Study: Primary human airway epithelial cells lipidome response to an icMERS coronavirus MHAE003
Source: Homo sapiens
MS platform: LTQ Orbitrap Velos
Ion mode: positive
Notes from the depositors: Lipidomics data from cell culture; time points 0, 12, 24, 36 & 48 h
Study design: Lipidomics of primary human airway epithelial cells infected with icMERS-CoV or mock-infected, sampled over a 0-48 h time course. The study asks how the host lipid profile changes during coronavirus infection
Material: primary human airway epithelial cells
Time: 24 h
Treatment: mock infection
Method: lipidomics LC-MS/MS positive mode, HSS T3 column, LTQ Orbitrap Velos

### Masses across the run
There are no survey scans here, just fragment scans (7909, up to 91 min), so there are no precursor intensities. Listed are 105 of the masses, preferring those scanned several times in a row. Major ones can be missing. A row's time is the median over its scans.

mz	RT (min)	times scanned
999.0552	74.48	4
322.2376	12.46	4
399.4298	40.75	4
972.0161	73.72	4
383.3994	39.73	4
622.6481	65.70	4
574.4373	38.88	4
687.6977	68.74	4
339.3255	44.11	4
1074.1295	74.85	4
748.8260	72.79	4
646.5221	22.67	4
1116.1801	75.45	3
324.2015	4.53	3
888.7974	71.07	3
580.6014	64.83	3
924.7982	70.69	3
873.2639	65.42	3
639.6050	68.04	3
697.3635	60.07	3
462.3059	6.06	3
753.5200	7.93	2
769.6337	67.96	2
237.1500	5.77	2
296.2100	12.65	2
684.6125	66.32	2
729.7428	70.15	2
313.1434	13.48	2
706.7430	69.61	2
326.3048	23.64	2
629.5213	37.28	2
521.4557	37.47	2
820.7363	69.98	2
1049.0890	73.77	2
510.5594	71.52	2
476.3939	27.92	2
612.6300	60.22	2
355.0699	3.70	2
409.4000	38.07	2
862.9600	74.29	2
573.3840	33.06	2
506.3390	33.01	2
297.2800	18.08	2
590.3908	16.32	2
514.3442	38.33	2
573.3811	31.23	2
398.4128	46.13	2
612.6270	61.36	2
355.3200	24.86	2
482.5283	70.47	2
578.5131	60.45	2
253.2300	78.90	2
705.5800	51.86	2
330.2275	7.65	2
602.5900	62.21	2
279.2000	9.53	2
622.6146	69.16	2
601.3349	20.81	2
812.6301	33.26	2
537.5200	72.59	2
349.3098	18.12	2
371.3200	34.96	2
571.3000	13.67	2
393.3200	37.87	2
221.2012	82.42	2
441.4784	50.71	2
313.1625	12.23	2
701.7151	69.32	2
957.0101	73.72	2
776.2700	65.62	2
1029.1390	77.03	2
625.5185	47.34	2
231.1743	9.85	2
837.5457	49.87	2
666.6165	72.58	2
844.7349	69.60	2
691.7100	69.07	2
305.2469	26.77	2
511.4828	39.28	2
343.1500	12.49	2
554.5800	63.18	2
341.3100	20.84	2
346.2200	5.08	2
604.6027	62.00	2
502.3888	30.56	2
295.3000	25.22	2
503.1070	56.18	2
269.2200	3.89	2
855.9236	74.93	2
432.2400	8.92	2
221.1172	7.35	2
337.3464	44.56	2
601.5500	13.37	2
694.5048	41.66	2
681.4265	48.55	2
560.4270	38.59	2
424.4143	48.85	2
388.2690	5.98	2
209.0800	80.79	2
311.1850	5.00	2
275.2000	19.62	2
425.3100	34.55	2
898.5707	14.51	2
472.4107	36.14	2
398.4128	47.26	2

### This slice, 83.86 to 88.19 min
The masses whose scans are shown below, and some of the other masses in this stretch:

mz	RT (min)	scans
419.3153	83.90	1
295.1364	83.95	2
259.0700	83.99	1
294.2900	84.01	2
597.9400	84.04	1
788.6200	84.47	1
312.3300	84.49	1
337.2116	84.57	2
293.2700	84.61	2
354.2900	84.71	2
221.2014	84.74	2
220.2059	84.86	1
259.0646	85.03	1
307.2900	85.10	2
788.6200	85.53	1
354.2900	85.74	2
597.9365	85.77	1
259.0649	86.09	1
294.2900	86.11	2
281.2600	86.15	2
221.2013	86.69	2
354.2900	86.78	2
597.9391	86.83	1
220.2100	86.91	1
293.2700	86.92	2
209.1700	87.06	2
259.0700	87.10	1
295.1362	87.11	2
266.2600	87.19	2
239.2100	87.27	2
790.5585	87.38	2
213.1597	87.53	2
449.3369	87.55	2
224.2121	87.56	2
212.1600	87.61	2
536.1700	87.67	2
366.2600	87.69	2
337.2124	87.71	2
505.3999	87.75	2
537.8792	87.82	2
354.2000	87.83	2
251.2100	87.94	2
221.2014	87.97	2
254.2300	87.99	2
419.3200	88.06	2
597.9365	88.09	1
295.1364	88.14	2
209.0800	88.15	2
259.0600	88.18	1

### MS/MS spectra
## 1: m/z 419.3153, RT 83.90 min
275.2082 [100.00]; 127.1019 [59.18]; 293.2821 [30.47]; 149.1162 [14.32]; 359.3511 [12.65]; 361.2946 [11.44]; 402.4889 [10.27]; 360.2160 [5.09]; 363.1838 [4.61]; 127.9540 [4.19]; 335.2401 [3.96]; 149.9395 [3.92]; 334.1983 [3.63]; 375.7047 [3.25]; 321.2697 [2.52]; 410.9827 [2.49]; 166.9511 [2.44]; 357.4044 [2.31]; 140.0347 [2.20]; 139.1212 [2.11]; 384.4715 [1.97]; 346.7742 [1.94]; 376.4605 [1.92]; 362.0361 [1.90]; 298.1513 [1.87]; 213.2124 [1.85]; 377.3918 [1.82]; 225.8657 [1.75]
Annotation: Tentative composition C26H43O4+. A better scan would help confirm this. Much of the strong signal is not assigned to this ion.

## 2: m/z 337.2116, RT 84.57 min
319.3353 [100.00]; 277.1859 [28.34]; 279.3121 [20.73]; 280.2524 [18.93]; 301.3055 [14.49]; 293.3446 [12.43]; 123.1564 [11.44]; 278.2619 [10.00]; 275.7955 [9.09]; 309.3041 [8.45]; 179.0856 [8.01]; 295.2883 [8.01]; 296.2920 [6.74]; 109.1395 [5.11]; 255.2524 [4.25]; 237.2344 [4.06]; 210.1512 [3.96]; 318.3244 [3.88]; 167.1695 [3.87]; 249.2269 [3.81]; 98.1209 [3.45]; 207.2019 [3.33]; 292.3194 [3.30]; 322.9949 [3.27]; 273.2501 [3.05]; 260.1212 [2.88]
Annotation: Tentative composition C18H29N2O4+. Much of the strong signal is not assigned to this ion.

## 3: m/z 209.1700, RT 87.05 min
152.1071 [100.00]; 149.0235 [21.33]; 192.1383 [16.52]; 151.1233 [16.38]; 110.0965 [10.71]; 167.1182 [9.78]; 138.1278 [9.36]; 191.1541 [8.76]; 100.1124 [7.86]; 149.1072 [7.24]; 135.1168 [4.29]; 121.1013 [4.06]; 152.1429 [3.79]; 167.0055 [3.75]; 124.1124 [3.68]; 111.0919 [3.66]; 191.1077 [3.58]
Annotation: No confident formula. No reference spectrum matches.

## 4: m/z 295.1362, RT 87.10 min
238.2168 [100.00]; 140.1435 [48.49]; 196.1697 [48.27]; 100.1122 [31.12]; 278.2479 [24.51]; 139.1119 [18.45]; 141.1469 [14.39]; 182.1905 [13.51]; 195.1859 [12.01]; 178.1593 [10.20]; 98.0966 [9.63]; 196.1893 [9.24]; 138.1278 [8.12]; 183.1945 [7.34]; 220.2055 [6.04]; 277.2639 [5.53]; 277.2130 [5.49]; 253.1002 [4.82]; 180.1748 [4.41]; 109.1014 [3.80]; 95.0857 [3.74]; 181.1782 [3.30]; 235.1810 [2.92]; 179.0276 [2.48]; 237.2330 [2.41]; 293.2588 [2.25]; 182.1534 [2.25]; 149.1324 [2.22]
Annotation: Fragments with one fitting formula: 100.1122 C6H14N+, 98.0966 C6H12N+. No confident formula. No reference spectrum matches.

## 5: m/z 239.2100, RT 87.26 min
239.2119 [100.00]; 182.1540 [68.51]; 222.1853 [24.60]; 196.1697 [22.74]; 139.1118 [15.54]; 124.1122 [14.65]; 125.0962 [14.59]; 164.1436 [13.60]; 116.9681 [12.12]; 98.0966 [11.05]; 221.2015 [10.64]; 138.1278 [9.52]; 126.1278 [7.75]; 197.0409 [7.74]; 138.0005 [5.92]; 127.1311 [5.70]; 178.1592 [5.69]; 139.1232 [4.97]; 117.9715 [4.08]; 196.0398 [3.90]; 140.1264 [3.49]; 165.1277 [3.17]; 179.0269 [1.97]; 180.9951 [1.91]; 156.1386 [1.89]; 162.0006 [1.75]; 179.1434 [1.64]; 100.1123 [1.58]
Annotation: C14H27N2O+; most likely C14H26N2O as [M+H]+. No structure assigned. Estimated probability 0.71.
Fragment ions: 98.0966 C6H12N+; 124.1122 C8H14N+; 125.0962 C8H13O+; 126.1278 C8H16N+; 138.1278 C9H16N+; 139.1118 C9H15O+; 139.1232 C8H15N2+; 164.1436 C11H18N+ loss of C3H9NO; 165.1277 C11H17O+ loss of C3H10N2; 178.1592 C12H20N+ loss of C2H7NO; 182.1540 C11H20NO+ loss of C3H7N; 196.1697 C12H22NO+ loss of C2H5N; 221.2015 C14H25N2+ loss of H2O; 222.1853 C14H24NO+ loss of NH3; 239.2119 C14H27N2O+ (precursor)

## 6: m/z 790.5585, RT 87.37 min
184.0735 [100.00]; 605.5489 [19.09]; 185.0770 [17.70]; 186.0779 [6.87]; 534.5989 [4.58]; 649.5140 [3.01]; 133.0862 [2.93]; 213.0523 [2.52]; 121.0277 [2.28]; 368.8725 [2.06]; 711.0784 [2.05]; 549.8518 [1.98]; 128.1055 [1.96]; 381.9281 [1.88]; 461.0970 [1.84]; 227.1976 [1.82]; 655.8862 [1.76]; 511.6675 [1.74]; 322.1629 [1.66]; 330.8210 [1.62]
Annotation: C42H81NO10P+; most likely C42H80NO10P as [M+H]+. No structure assigned. Estimated probability 0.89. Class: Glycerophospholipids.
Fragment ions: 184.0735 C5H15NO4P+; 534.5989 C37H76N+; 605.5489 C39H73O4+

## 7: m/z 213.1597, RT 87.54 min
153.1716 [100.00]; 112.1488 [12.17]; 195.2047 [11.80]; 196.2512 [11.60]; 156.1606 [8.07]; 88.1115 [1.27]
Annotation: Ion formula C11H21N2O2+; adduct and structure open. A better scan would help confirm this. Much of the strong signal is not assigned to this ion.

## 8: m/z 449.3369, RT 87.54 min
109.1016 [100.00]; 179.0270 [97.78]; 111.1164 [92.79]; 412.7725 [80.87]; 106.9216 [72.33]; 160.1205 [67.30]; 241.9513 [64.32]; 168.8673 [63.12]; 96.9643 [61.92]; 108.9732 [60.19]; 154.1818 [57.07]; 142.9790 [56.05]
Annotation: Tentative composition C26H45N2O4+. A better scan would help confirm this.

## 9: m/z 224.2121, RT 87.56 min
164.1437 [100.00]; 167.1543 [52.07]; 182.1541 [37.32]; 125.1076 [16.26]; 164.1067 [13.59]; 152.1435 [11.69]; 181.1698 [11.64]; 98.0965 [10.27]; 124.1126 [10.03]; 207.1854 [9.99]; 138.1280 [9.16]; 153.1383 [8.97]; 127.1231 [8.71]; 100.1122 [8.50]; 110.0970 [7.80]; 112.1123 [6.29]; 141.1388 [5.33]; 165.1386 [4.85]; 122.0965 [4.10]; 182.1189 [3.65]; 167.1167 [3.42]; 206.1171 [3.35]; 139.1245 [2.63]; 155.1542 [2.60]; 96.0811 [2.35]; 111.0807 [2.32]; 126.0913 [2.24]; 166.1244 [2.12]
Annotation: C13H26N3+; most likely C13H25N3 as [M+H]+. No structure assigned. Estimated probability 0.87.
Candidates for C13H25N3 [M+H]+, with the chance of each: CC(C)C1N2CC3(C)CN1CC(C)(C2)C3N (11%); something else (89%)
Fragment ions: 98.0965 C6H12N+; 100.1122 C6H14N+; 110.0970 C7H12N+; 112.1123 C7H14N+; 122.0965 C8H12N+; 124.1126 C8H14N+; 125.1076 C7H13N2+ loss of C6H13N; 127.1231 C7H15N2+ loss of C6H11N; 138.1280 C9H16N+ loss of C4H10N2; 141.1388 C8H17N2+ loss of C5H9N; 152.1435 C10H18N+ loss of C3H8N2; 153.1383 C9H17N2+ loss of C4H9N; 164.1437 C11H18N+ loss of C2H8N2; 165.1386 C10H17N2+ loss of C3H9N; 167.1543 C10H19N2+ loss of C3H7N; 181.1698 C11H21N2+ loss of C2H5N; 207.1854 C13H23N2+ loss of NH3

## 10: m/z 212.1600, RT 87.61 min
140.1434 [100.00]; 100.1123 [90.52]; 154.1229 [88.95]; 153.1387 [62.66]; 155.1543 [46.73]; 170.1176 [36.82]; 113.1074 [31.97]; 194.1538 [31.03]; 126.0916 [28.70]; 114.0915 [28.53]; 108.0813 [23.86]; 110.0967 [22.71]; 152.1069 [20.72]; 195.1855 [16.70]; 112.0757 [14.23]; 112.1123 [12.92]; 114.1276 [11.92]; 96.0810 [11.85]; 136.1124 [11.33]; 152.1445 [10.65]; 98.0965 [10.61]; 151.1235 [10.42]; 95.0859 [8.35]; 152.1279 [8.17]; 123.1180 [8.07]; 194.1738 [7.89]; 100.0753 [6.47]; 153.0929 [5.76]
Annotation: No confident formula. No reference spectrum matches.

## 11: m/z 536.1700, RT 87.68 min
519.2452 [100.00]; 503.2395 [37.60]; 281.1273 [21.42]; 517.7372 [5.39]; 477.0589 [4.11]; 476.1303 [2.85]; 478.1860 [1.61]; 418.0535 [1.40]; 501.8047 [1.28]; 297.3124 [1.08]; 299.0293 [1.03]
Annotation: Reads as siloxane background ion. A better scan would help confirm this. Estimated probability 0.93.

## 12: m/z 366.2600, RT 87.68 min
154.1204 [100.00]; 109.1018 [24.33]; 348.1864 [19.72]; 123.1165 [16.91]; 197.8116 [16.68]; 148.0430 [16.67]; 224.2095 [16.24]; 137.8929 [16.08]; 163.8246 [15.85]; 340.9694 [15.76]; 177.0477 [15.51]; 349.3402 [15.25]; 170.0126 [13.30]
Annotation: Fragments with one fitting formula: 123.1165 C9H15+, 109.1018 C8H13+. No confident formula. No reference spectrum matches.

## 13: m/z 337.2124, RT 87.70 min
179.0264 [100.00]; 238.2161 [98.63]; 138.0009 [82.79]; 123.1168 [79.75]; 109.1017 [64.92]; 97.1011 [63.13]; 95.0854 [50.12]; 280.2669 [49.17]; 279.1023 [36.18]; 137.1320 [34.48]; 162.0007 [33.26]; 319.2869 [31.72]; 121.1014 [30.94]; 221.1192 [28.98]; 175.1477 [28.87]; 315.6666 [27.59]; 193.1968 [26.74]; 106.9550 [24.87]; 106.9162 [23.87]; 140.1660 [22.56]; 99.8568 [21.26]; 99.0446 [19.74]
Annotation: Fragments with one fitting formula: 137.1320 C10H17+, 123.1168 C9H15+, 121.1014 C9H13+, 109.1017 C8H13+, 99.0446 C5H7O2+, 97.1011 C7H13+, 95.0854 C7H11+. No confident formula. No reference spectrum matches.

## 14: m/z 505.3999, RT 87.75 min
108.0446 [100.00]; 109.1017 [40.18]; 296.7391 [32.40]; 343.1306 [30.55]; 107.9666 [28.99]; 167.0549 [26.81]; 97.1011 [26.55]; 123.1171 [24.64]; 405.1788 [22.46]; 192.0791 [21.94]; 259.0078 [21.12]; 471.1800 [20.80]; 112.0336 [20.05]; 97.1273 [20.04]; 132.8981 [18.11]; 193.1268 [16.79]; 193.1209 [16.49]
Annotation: Fragments with one fitting formula: 123.1171 C9H15+, 109.1017 C8H13+, 97.1011 C7H13+. No confident formula. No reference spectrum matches.

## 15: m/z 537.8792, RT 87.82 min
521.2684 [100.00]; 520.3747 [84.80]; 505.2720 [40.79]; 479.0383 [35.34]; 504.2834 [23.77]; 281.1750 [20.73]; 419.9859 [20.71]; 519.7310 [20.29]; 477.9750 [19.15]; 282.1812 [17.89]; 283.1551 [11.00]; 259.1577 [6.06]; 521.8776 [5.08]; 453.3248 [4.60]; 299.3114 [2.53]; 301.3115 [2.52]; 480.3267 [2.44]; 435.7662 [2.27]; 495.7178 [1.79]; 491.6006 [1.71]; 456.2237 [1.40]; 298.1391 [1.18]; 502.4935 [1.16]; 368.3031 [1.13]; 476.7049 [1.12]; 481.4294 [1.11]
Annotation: Reads as inorganic or metal-containing ion. A better scan would help confirm this. Estimated probability 0.78.

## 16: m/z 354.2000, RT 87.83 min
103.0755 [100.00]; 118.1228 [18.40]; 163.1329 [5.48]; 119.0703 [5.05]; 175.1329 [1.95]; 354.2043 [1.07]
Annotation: Fragments with one fitting formula: 163.1329 C8H19O3+, 119.0703 C5H11O3+, 118.1228 C6H16NO+. Ranked ion formulas (unconfirmed): C17H28N3O5+ 0.10. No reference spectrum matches.

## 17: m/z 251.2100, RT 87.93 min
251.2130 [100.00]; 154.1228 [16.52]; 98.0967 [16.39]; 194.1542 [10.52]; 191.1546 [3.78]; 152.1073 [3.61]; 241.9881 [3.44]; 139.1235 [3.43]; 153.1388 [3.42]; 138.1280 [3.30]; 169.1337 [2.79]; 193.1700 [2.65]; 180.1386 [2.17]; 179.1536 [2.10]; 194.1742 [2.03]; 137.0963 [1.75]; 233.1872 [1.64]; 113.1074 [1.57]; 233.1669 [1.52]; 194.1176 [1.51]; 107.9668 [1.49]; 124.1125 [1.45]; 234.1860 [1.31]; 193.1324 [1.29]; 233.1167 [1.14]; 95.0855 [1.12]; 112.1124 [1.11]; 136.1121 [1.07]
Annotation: Ranked ion formulas (unconfirmed): C15H27N2O+ 0.64. The first would be C15H26N2O as [M+H]+. If C15H27N2O+: fragment formulas: 234.1860 C15H24NO+, 194.1542 C12H20NO+, 193.1700 C12H21N2+, 193.1324 C11H17N2O+, 191.1546 C12H19N2+, 180.1386 C11H18NO+, 179.1536 C11H19N2+, 169.1337 C9H17N2O+, 154.1228 C9H16NO+, 153.1388 C9H17N2+, 152.1073 C9H14NO+, 139.1235 C8H15N2+, 138.1280 C9H16N+, 137.0963 C9H13O+, 136.1121 C9H14N+, 124.1125 C8H14N+, 113.1074 C6H13N2+, 112.1124 C7H14N+, 98.0967 C6H12N+, 95.0855 C7H11+. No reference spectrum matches.

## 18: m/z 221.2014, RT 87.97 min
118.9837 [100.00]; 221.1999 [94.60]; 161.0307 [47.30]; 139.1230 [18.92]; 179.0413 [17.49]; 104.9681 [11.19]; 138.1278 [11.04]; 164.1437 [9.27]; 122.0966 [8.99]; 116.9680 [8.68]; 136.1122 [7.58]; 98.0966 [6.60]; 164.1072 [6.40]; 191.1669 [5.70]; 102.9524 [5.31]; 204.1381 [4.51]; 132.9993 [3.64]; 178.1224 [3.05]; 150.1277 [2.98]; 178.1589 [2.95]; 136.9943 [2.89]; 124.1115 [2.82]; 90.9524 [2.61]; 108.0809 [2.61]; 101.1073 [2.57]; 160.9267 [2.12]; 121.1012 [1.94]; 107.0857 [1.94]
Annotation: Fragments with one fitting formula: 164.1437 C11H18N+, 139.1230 C8H15N2+, 138.1278 C9H16N+, 136.1122 C9H14N+, 122.0966 C8H12N+, 98.0966 C6H12N+. No confident formula. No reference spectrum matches.

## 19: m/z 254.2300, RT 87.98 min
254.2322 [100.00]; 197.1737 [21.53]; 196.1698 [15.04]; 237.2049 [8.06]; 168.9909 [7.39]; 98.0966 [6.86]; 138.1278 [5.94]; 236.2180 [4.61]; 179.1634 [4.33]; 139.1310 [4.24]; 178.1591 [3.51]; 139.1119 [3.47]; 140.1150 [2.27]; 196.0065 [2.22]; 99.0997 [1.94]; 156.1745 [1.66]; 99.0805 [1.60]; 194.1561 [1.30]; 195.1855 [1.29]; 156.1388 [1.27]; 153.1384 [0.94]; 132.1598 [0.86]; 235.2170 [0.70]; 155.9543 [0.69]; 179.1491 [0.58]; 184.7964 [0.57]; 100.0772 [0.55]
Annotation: Tentative composition C15H29N2O+. The selected precursor is its M+1 isotope peak.

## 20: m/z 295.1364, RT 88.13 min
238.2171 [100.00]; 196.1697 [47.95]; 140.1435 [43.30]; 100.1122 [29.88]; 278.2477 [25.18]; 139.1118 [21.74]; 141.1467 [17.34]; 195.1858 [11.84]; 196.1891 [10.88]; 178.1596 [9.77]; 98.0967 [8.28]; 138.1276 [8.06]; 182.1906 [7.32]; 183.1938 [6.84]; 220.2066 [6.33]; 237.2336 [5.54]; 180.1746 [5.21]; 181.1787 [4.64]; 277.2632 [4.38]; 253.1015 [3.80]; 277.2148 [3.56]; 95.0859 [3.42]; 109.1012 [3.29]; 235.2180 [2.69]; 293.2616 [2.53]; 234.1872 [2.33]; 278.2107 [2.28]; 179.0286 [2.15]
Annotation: Fragments with one fitting formula: 100.1122 C6H14N+, 98.0967 C6H12N+. No confident formula. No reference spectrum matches.

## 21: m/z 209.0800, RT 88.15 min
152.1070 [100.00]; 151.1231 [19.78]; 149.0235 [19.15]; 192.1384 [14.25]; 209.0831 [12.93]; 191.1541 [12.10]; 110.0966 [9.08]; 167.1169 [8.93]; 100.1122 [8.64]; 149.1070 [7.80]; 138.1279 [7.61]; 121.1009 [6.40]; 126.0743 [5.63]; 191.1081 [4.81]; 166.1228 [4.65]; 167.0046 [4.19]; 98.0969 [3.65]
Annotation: Tentative composition C11H13O4+. A better scan would help confirm this.

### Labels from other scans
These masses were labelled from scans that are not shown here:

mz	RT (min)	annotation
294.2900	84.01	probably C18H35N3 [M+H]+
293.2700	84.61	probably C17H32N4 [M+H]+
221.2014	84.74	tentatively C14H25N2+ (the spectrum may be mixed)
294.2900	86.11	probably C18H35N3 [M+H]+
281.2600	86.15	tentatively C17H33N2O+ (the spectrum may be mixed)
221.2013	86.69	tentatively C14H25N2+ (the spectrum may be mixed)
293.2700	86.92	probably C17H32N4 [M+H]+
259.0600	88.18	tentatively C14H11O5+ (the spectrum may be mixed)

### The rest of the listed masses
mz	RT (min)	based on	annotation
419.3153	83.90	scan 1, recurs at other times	tentatively C26H43O4+ (the spectrum may be mixed) (perhaps background, or a peak's tail)
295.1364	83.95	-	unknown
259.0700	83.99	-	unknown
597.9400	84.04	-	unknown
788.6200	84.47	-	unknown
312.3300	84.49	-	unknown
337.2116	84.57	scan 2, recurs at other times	tentatively C18H29N2O4+ (the spectrum may be mixed) (perhaps background, or a peak's tail)
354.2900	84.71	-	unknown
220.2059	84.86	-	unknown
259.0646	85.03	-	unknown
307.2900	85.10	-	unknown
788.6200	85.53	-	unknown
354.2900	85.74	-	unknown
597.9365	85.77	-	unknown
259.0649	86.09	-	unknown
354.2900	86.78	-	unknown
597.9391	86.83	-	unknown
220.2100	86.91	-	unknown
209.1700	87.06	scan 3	unknown
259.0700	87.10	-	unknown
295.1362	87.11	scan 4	unknown
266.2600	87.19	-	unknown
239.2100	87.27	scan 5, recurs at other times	probably C14H26N2O [M+H]+ (perhaps background, or a peak's tail)
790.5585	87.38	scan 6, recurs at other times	probably C42H80NO10P [M+H]+ (perhaps background, or a peak's tail)
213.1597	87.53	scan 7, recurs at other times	probably C11H21N2O2+ (the spectrum may be mixed) (perhaps background, or a peak's tail)
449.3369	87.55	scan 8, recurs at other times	tentatively C26H45N2O4+ (perhaps background, or a peak's tail)
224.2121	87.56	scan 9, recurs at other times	probably C13H25N3 [M+H]+ (perhaps background, or a peak's tail)
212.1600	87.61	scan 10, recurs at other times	unknown (perhaps background, or a peak's tail)
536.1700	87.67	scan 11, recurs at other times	probably a siloxane background ion (perhaps background, or a peak's tail)
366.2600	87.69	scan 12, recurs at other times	unknown (perhaps background, or a peak's tail)
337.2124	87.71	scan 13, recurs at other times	unknown (perhaps background, or a peak's tail)
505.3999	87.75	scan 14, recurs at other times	unknown (perhaps background, or a peak's tail)
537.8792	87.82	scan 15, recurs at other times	probably an inorganic or metal-containing ion (perhaps background, or a peak's tail)
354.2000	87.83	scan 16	unknown
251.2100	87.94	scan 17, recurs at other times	unknown (perhaps background, or a peak's tail)
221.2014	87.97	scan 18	unknown
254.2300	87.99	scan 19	perhaps an isotope peak of C15H29N2O+
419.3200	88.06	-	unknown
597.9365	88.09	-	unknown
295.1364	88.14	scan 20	unknown
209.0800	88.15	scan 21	tentatively C11H13O4+